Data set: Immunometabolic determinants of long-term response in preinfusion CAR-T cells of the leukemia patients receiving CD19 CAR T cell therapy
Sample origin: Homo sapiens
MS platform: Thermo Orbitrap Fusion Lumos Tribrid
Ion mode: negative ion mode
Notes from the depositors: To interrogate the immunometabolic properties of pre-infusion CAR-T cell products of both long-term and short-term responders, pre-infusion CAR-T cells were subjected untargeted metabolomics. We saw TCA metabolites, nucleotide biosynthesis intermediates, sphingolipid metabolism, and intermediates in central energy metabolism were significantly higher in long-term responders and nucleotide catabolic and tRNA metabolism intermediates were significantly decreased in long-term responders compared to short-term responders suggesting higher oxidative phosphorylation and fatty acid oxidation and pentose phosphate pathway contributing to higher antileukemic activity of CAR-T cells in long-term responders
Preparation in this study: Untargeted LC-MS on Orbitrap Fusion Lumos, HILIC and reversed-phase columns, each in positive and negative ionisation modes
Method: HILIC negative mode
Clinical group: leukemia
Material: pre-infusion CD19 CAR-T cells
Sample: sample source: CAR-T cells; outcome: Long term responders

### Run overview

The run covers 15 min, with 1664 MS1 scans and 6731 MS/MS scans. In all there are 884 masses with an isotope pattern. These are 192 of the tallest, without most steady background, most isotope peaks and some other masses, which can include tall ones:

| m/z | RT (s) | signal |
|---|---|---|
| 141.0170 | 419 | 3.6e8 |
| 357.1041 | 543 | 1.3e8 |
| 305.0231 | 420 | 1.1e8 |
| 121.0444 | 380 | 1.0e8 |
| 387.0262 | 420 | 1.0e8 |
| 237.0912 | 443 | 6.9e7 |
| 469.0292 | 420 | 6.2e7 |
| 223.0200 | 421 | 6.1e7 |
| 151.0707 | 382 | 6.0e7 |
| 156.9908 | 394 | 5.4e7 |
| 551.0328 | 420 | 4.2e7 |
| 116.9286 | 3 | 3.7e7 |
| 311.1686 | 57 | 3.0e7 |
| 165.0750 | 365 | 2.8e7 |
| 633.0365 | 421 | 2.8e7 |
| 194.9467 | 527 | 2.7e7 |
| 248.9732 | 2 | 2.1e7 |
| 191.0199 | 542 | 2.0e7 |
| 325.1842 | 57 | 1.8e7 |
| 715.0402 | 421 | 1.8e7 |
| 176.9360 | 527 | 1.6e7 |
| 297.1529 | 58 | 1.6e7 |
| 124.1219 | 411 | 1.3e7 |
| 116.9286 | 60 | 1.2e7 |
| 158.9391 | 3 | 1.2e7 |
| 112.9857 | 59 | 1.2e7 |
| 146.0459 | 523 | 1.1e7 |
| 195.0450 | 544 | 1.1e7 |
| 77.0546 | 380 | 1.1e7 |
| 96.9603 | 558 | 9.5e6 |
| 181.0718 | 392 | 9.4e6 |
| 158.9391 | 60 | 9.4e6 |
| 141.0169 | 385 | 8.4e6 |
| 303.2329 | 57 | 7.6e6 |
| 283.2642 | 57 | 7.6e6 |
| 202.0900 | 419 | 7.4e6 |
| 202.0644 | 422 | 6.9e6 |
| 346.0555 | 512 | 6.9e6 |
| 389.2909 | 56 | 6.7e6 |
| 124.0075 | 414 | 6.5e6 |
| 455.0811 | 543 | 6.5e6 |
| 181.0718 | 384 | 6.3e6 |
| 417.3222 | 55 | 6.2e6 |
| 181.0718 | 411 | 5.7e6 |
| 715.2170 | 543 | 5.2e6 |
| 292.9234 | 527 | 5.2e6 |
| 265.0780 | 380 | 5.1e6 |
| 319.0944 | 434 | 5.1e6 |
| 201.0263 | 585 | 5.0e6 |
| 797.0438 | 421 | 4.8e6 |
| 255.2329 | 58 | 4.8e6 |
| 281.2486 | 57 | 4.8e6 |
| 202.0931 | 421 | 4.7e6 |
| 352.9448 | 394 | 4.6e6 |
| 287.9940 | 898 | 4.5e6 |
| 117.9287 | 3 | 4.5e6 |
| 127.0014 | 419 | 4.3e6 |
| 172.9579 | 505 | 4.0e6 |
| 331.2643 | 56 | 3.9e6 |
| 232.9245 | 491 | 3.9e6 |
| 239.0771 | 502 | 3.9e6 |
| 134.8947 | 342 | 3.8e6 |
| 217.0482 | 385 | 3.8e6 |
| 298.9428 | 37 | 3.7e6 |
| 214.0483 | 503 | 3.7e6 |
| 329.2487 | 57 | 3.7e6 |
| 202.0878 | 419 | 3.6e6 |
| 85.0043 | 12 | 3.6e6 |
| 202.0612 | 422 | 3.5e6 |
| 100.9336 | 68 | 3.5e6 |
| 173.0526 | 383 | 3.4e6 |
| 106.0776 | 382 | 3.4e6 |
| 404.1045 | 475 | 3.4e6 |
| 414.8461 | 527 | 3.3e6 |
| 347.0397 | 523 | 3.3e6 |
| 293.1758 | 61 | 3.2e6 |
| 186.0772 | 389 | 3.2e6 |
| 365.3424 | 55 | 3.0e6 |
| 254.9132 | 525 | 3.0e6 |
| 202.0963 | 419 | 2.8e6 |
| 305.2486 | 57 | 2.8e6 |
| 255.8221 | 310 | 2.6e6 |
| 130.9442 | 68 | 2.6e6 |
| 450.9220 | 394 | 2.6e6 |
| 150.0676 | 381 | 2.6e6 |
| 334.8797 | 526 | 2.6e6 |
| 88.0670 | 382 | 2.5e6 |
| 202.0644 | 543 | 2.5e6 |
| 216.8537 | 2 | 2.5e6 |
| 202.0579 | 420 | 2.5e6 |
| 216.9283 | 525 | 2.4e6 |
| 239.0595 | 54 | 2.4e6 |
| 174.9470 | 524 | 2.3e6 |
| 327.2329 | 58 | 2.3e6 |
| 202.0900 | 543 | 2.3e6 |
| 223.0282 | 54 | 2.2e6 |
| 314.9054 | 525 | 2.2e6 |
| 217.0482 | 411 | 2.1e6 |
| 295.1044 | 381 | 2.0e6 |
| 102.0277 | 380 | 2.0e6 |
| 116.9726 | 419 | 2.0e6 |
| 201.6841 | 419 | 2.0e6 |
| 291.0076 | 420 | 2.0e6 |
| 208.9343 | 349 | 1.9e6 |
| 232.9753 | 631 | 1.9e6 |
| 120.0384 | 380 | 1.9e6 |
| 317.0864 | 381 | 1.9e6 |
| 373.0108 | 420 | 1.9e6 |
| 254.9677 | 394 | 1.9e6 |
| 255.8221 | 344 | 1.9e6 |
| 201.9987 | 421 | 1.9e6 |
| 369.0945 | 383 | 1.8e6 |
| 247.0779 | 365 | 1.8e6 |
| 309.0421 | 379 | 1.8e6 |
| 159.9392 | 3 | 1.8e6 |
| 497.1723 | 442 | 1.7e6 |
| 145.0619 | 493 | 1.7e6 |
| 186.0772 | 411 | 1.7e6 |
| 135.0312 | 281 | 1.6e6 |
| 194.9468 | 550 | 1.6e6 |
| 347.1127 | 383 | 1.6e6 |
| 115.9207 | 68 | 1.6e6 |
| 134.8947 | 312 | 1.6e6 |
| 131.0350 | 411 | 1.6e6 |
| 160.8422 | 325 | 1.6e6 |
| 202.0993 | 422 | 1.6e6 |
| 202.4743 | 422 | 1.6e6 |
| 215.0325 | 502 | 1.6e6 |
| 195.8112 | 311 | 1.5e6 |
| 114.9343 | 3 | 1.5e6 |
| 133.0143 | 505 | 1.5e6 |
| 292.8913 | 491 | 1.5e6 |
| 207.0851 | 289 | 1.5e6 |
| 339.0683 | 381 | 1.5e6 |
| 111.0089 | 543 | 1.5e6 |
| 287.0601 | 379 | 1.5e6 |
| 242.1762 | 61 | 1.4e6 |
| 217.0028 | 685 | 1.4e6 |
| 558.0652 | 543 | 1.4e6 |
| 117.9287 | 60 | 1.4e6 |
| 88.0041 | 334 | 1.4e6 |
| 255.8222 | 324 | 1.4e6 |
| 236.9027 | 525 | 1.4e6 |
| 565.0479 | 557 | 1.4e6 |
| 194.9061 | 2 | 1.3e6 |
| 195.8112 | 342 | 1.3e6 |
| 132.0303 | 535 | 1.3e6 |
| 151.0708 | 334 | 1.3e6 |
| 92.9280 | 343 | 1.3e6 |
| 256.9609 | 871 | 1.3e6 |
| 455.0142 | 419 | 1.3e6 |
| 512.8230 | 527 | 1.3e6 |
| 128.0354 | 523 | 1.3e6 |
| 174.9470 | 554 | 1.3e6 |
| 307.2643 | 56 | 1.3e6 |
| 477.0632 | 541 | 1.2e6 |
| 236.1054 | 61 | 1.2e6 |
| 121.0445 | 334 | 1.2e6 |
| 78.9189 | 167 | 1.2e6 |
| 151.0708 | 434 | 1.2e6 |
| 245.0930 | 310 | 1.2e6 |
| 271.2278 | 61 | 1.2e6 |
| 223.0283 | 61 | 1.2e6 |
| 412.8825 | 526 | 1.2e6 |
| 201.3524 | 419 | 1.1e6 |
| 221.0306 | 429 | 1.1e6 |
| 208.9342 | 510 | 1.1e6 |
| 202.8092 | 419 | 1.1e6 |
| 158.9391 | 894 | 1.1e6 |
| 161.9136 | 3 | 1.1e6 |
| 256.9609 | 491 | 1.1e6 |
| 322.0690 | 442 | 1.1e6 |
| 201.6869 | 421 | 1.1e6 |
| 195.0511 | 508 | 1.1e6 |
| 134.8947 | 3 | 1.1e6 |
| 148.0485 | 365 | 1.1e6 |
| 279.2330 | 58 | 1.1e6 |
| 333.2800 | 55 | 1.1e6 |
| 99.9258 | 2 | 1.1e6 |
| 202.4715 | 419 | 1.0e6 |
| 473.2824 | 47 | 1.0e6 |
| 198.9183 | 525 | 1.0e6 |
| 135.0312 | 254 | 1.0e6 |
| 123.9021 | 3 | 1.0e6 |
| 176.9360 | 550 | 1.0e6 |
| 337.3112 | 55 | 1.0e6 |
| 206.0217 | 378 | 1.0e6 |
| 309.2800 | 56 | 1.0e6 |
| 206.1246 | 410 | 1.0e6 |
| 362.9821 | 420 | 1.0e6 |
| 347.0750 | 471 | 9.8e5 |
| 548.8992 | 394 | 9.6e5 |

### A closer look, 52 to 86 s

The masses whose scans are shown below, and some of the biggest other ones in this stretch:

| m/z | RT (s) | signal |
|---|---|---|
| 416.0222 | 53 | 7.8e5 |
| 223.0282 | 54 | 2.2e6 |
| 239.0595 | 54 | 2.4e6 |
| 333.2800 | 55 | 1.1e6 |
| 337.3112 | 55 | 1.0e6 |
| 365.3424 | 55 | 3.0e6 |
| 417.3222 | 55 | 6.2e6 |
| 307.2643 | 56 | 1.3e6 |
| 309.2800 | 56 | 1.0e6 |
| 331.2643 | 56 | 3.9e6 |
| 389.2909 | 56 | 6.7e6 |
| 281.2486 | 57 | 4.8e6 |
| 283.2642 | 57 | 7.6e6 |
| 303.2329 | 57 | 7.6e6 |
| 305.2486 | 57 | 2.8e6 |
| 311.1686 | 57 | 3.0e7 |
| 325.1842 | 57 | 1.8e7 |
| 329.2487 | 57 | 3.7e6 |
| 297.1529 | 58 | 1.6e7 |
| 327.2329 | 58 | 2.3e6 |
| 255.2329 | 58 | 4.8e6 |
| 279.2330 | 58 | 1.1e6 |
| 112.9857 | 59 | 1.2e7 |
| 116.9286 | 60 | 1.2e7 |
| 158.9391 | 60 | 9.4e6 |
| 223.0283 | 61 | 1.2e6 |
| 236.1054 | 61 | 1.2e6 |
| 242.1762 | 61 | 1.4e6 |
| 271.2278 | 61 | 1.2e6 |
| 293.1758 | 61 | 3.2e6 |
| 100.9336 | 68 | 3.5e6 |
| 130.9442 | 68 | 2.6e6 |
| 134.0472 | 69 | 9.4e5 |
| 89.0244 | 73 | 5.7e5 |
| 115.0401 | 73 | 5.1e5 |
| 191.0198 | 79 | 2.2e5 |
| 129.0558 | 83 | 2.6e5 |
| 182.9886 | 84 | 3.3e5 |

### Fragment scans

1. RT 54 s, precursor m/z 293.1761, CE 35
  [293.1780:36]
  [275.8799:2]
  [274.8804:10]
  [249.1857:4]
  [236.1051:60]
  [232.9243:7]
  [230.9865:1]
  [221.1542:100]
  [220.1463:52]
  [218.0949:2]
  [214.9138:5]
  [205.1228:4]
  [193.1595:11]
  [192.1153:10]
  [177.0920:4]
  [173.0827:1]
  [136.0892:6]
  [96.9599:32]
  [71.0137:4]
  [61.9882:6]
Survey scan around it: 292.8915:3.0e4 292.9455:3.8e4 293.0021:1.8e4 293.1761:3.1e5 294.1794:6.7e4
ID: Precursor ion composition C17H25O4-; no structure assigned.
Peak formulas, by exact mass:
m/z 71.0137 C3H3O2-
m/z 177.0920 C11H13O2-
m/z 193.1595 C13H21O-
m/z 205.1228 C13H17O2- (loss of C4H8O2)
m/z 220.1463 C14H20O2-•
m/z 221.1542 C14H21O2- (loss of C3H4O2)
m/z 236.1051 C13H16O4-•
m/z 293.1780 C17H25O4- (precursor)

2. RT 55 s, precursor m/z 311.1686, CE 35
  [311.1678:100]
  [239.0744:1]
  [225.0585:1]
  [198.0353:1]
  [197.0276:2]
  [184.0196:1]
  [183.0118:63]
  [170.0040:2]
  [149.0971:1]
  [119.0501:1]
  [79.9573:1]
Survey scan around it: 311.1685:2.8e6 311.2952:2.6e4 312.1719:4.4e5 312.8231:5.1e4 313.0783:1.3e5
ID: C17H27O3S-; most likely C17H28O3S as [M-H]-. No structure assigned. (p = 0.99). Likely class: Benzene and substituted derivatives.
Peak formulas, by exact mass:
m/z 183.0118 C8H7O3S-
m/z 311.1678 C17H27O3S- (precursor)
Ranked candidates for C17H28O3S [M-H]-:
4-undecan-3-ylbenzenesulfonic acid, CCCCCCCCC(CC)c1ccc(S(=O)(=O)O)cc1 0.13
4-undecan-6-ylbenzenesulfonic acid, CCCCCC(CCCCC)c1ccc(S(=O)(=O)O)cc1 0.11
C11-LAS, CCCCCCC(CCCC)c1ccc(S(=O)(=O)O)cc1 0.07
4-undecan-2-ylbenzenesulfonic acid, CCCCCCCCCC(C)c1ccc(S(=O)(=O)O)cc1 0.07
none of these 0.62

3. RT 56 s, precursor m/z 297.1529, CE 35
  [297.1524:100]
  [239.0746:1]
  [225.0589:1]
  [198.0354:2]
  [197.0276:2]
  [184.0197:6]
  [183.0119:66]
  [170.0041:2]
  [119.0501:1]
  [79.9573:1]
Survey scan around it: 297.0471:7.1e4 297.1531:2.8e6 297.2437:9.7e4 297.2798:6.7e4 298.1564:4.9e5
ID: C16H25O3S-; most likely C16H26O3S as [M-H]-. No structure assigned. (p = 1.00). Likely class: Benzene and substituted derivatives.
Peak formulas, by exact mass:
m/z 183.0119 C8H7O3S-
m/z 297.1524 C16H25O3S- (precursor)
Ranked candidates for C16H26O3S [M-H]-:
4-decan-3-ylbenzenesulfonic acid, CCCCCCCC(CC)c1ccc(S(=O)(=O)O)cc1 0.09
4-decan-2-ylbenzenesulfonic acid, CCCCCCCCC(C)c1ccc(S(=O)(=O)O)cc1 0.07
4-decylbenzenesulfonic acid, CCCCCCCCCCc1ccc(S(=O)(=O)O)cc1 0.05
4-decan-5-ylbenzenesulfonic acid, CCCCCC(CCCC)c1ccc(S(=O)(=O)O)cc1 0.04
C10-LAS, CCCCCCC(CCC)c1ccc(S(=O)(=O)O)cc1 0.04
none of these 0.71

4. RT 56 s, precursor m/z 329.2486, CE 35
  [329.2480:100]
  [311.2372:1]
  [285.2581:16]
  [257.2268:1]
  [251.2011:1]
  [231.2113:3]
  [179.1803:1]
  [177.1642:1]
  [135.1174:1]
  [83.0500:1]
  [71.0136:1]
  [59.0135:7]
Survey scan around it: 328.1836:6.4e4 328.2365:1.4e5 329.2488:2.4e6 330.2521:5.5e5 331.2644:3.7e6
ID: C22H33O2-; most likely C22H34O2 as [M-H]-. No structure assigned. (p = 0.99). Likely class: Fatty Acyls.
Peak formulas, by exact mass:
m/z 59.0135 C2H3O2-
m/z 83.0500 C5H7O-
m/z 231.2113 C17H27- (loss of C5H6O2)
m/z 251.2011 C16H27O2- (loss of C6H6)
m/z 285.2581 C21H33- (loss of CO2)
m/z 311.2372 C22H31O- (loss of H2O)
m/z 329.2480 C22H33O2- (precursor)

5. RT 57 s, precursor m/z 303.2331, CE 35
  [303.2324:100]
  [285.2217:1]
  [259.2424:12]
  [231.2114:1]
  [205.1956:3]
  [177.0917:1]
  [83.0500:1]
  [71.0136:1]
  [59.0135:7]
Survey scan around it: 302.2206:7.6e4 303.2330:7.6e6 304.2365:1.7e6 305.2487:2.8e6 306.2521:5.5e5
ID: [M-H]- of FA 20:4, C20H32O2; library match, given at the level the spectrum supports. Class: fatty acid.
Peak formulas, by exact mass:
m/z 59.0135 C2H3O2-
m/z 71.0136 C3H3O2-
m/z 83.0500 C5H7O-
m/z 177.0917 C11H13O2-
m/z 205.1956 C15H25- (loss of C5H6O2)
m/z 231.2114 C17H27- (loss of C3H4O2)
m/z 259.2424 C19H31- (loss of CO2)
m/z 285.2217 C20H29O- (loss of H2O)
m/z 303.2324 C20H31O2- (precursor)

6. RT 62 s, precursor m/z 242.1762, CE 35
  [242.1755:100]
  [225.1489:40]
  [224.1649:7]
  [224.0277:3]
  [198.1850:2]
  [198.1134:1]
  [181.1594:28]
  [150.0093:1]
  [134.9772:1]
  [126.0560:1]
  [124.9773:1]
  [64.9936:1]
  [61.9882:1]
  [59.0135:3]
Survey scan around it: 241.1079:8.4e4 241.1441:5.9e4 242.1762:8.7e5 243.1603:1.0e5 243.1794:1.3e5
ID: C13H24NO3-; most likely C13H25NO3 as [M-H]-. No structure assigned. (p = 1.00).
Peak formulas, by exact mass:
m/z 59.0135 C2H3O2-
m/z 181.1594 C12H21O- (loss of CH3NO2)
m/z 198.1850 C12H24NO- (loss of CO2)
m/z 224.1649 C13H22NO2- (loss of H2O)
m/z 225.1489 C13H21O3- (loss of NH3)
m/z 242.1755 C13H24NO3- (precursor)
Ranked candidates for C13H25NO3 [M-H]-:
13-amino-13-oxotridecanoic acid, NC(=O)CCCCCCCCCCCC(=O)O (in silico) 0.17
none of these 0.83

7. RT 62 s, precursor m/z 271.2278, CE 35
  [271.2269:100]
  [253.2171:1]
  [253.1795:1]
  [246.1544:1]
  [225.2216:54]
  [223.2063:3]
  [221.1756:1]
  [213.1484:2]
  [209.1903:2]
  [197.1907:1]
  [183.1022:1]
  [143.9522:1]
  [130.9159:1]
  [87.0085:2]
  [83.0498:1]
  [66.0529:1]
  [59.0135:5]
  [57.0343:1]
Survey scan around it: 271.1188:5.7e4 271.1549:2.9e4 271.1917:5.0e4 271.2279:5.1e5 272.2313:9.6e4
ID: Ion formula C16H31O3-; adduct and structure open. (p = 1.00). Likely class: Fatty Acyls.
Peak formulas, by exact mass:
m/z 59.0135 C2H3O2-
m/z 223.2063 C15H27O- (loss of CH4O2)
m/z 225.2216 C15H29O- (loss of CH2O2)
m/z 271.2269 C16H31O3- (precursor)

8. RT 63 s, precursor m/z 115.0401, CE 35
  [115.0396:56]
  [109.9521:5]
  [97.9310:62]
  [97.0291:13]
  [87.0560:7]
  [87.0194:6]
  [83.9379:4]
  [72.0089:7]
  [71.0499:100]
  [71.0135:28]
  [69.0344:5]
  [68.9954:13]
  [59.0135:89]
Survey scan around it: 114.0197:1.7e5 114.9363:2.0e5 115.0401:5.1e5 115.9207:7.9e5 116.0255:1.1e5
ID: Ion formula C5H7O3-; adduct and structure open. (p = 1.00).
Peak formulas, by exact mass:
m/z 59.0135 C2H3O2- (loss of C3H4O)
m/z 69.0344 C4H5O- (loss of CH2O2)
m/z 71.0135 C3H3O2- (loss of C2H4O)
m/z 71.0499 C4H7O- (loss of CO2)
m/z 97.0291 C5H5O2- (loss of H2O)
m/z 115.0396 C5H7O3- (precursor)

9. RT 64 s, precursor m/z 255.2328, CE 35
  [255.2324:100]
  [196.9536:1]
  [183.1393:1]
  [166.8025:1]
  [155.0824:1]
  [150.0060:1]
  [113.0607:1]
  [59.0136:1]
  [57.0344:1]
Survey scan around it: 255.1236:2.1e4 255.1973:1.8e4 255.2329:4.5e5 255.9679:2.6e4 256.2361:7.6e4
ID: Ion formula C16H31O2-; adduct and structure open. (p = 0.90).
Peak formulas, by exact mass:
m/z 57.0344 C3H5O-
m/z 59.0136 C2H3O2-
m/z 113.0607 C6H9O2-
m/z 183.1393 C11H19O2- (loss of C5H12)
m/z 255.2324 C16H31O2- (precursor)

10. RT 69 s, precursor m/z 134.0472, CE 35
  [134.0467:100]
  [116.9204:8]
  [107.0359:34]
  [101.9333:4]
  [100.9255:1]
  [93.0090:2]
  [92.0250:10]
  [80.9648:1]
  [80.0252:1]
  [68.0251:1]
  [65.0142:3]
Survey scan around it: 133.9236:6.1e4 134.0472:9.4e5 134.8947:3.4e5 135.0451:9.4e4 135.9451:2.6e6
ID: Putatively Adenine (C5H5N5, [M-H]-): Nc1ncnc2[nH]cnc12 Isomers are not excluded.
Peak formulas, by exact mass:
m/z 65.0142 C3HN2- (loss of C2H3N3)
m/z 80.0252 C3H2N3- (loss of C2H2N2)
m/z 92.0250 C4H2N3- (loss of CH2N2)
m/z 107.0359 C4H3N4- (loss of HCN)
m/z 134.0467 C5H4N5- (precursor)

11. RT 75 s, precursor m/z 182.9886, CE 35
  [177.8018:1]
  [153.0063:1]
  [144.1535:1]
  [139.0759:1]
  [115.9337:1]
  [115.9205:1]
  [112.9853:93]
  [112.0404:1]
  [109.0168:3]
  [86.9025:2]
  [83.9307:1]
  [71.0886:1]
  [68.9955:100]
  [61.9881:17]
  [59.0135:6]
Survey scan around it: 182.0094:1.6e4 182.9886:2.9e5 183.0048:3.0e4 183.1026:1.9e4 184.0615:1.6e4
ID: Ion formula C3HF6O2-; adduct and structure open. (p = 0.99). Likely class: Organooxygen compounds.
Peak formulas, by exact mass:
m/z 68.9955 CF3-
m/z 112.9853 C2F3O2- (loss of CHF3)

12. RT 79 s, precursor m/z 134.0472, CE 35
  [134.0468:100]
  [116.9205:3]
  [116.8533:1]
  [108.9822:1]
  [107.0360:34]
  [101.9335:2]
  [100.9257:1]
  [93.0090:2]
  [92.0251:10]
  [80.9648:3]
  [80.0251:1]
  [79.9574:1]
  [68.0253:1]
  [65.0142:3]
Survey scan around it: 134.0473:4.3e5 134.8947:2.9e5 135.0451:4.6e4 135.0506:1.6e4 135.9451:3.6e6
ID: Putatively Adenine (C5H5N5, [M-H]-): Nc1ncnc2[nH]cnc12 Regioisomers cannot be ruled out by MS2. (Organoheterocyclic compounds / Imidazopyrimidines).
Peak formulas, by exact mass:
m/z 65.0142 C3HN2- (loss of C2H3N3)
m/z 80.0251 C3H2N3- (loss of C2H2N2)
m/z 92.0251 C4H2N3- (loss of CH2N2)
m/z 107.0360 C4H3N4- (loss of HCN)
m/z 134.0468 C5H4N5- (precursor)

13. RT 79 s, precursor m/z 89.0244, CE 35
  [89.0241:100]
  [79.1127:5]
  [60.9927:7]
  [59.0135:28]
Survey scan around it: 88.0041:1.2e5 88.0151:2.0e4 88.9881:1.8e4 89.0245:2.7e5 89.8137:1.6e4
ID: C3H5O3-; most likely C3H6O3 as [M-H]-. No structure assigned. (p = 0.95).
Peak formulas, by exact mass:
m/z 59.0135 C2H3O2- (loss of CH2O)
m/z 60.9927 CHO3- (loss of C2H4)
m/z 89.0241 C3H5O3- (precursor)

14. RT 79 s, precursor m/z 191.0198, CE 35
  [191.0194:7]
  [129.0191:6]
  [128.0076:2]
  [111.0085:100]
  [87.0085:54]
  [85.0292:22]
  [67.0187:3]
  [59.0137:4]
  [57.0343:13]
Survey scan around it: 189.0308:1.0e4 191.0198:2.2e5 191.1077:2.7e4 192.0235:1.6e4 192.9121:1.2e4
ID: Neutral formula C6H8O7 ([M-H]-); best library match Citric acid, SMILES C(=O)(O)CC(O)(CC(=O)O)C(=O)O.
Peak formulas, by exact mass:
m/z 57.0343 C3H5O-
m/z 59.0137 C2H3O2- acetate or sugar cross-ring ion
m/z 67.0187 C4H3O-
m/z 85.0292 C4H5O2-
m/z 87.0085 C3H3O3-
m/z 111.0085 C5H3O3- (loss of CH4O4)
m/z 129.0191 C5H5O4- (loss of CH2O3)
m/z 191.0194 C6H7O7- (precursor)

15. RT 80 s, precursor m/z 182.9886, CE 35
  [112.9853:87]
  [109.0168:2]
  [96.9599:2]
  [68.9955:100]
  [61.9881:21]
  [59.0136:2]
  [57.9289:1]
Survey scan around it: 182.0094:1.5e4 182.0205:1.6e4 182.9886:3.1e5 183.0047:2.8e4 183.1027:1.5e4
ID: Ion formula C3HF6O2-; adduct and structure open. (p = 0.99).
Peak formulas, by exact mass:
m/z 68.9955 CF3-
m/z 112.9853 C2F3O2- (loss of CHF3)

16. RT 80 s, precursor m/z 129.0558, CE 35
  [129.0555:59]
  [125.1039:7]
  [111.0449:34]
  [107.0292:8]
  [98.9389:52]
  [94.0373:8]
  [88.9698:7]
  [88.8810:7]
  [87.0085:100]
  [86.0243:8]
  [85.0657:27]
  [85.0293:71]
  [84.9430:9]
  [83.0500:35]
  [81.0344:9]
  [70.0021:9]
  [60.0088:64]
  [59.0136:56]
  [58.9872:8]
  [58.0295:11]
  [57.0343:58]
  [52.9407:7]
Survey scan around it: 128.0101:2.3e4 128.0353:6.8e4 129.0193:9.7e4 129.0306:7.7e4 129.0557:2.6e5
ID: Ion formula C6H9O3-; adduct and structure open. (p = 1.00).
Peak formulas, by exact mass:
m/z 57.0343 C3H5O- (loss of C3H4O2)
m/z 59.0136 C2H3O2- (loss of C4H6O)
m/z 81.0344 C5H5O- (loss of CH4O2)
m/z 83.0500 C5H7O- (loss of CH2O2)
m/z 85.0293 C4H5O2- (loss of C2H4O)
m/z 85.0657 C5H9O- (loss of CO2)
m/z 87.0085 C3H3O3- (loss of C3H6)
m/z 111.0449 C6H7O2- (loss of H2O)
m/z 129.0555 C6H9O3- (precursor)

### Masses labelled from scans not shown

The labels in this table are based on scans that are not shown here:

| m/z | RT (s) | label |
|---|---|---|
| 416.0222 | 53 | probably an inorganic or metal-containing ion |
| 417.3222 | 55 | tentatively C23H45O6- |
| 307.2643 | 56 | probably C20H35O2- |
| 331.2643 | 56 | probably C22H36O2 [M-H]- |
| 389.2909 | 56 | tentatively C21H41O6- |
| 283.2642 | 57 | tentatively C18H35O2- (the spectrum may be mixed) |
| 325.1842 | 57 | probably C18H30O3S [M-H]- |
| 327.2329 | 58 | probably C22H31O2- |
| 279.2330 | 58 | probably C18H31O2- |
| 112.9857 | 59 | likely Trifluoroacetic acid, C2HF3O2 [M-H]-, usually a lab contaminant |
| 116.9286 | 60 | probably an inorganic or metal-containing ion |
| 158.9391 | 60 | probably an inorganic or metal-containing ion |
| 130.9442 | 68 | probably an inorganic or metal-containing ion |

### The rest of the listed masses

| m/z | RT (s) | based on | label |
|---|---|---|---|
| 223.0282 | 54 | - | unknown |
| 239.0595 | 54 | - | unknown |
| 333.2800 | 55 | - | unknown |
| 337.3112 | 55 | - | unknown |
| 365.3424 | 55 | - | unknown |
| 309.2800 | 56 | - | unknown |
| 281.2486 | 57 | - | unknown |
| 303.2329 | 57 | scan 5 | putatively FA 20:4, C20H32O2 [M-H]- |
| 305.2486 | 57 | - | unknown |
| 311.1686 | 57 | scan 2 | probably C17H28O3S [M-H]- |
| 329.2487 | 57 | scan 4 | probably C22H34O2 [M-H]- |
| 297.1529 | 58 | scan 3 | probably C16H26O3S [M-H]- |
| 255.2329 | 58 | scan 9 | C16H31O2- |
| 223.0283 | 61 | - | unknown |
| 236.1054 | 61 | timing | probably an in-source fragment of the molecule that gives 293.1758 (C17H25O4-) |
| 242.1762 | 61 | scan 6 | probably C13H25NO3 [M-H]- |
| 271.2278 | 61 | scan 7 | C16H31O3- |
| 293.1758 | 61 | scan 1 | C17H25O4- |
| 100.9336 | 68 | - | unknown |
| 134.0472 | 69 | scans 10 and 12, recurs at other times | putatively Adenine, C5H5N5 [M-H]- (perhaps background, or a peak's tail) |
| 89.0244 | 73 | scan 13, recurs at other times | probably C3H6O3 [M-H]- (perhaps background, or a peak's tail) |
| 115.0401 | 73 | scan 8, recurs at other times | C5H7O3- (perhaps background, or a peak's tail) |
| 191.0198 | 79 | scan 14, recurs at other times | putatively Citric acid, C6H8O7 [M-H]- (perhaps background, or a peak's tail) |
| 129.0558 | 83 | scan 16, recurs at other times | C6H9O3- (perhaps background, or a peak's tail) |
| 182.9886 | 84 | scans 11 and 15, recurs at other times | C3HF6O2- (perhaps background, or a peak's tail) |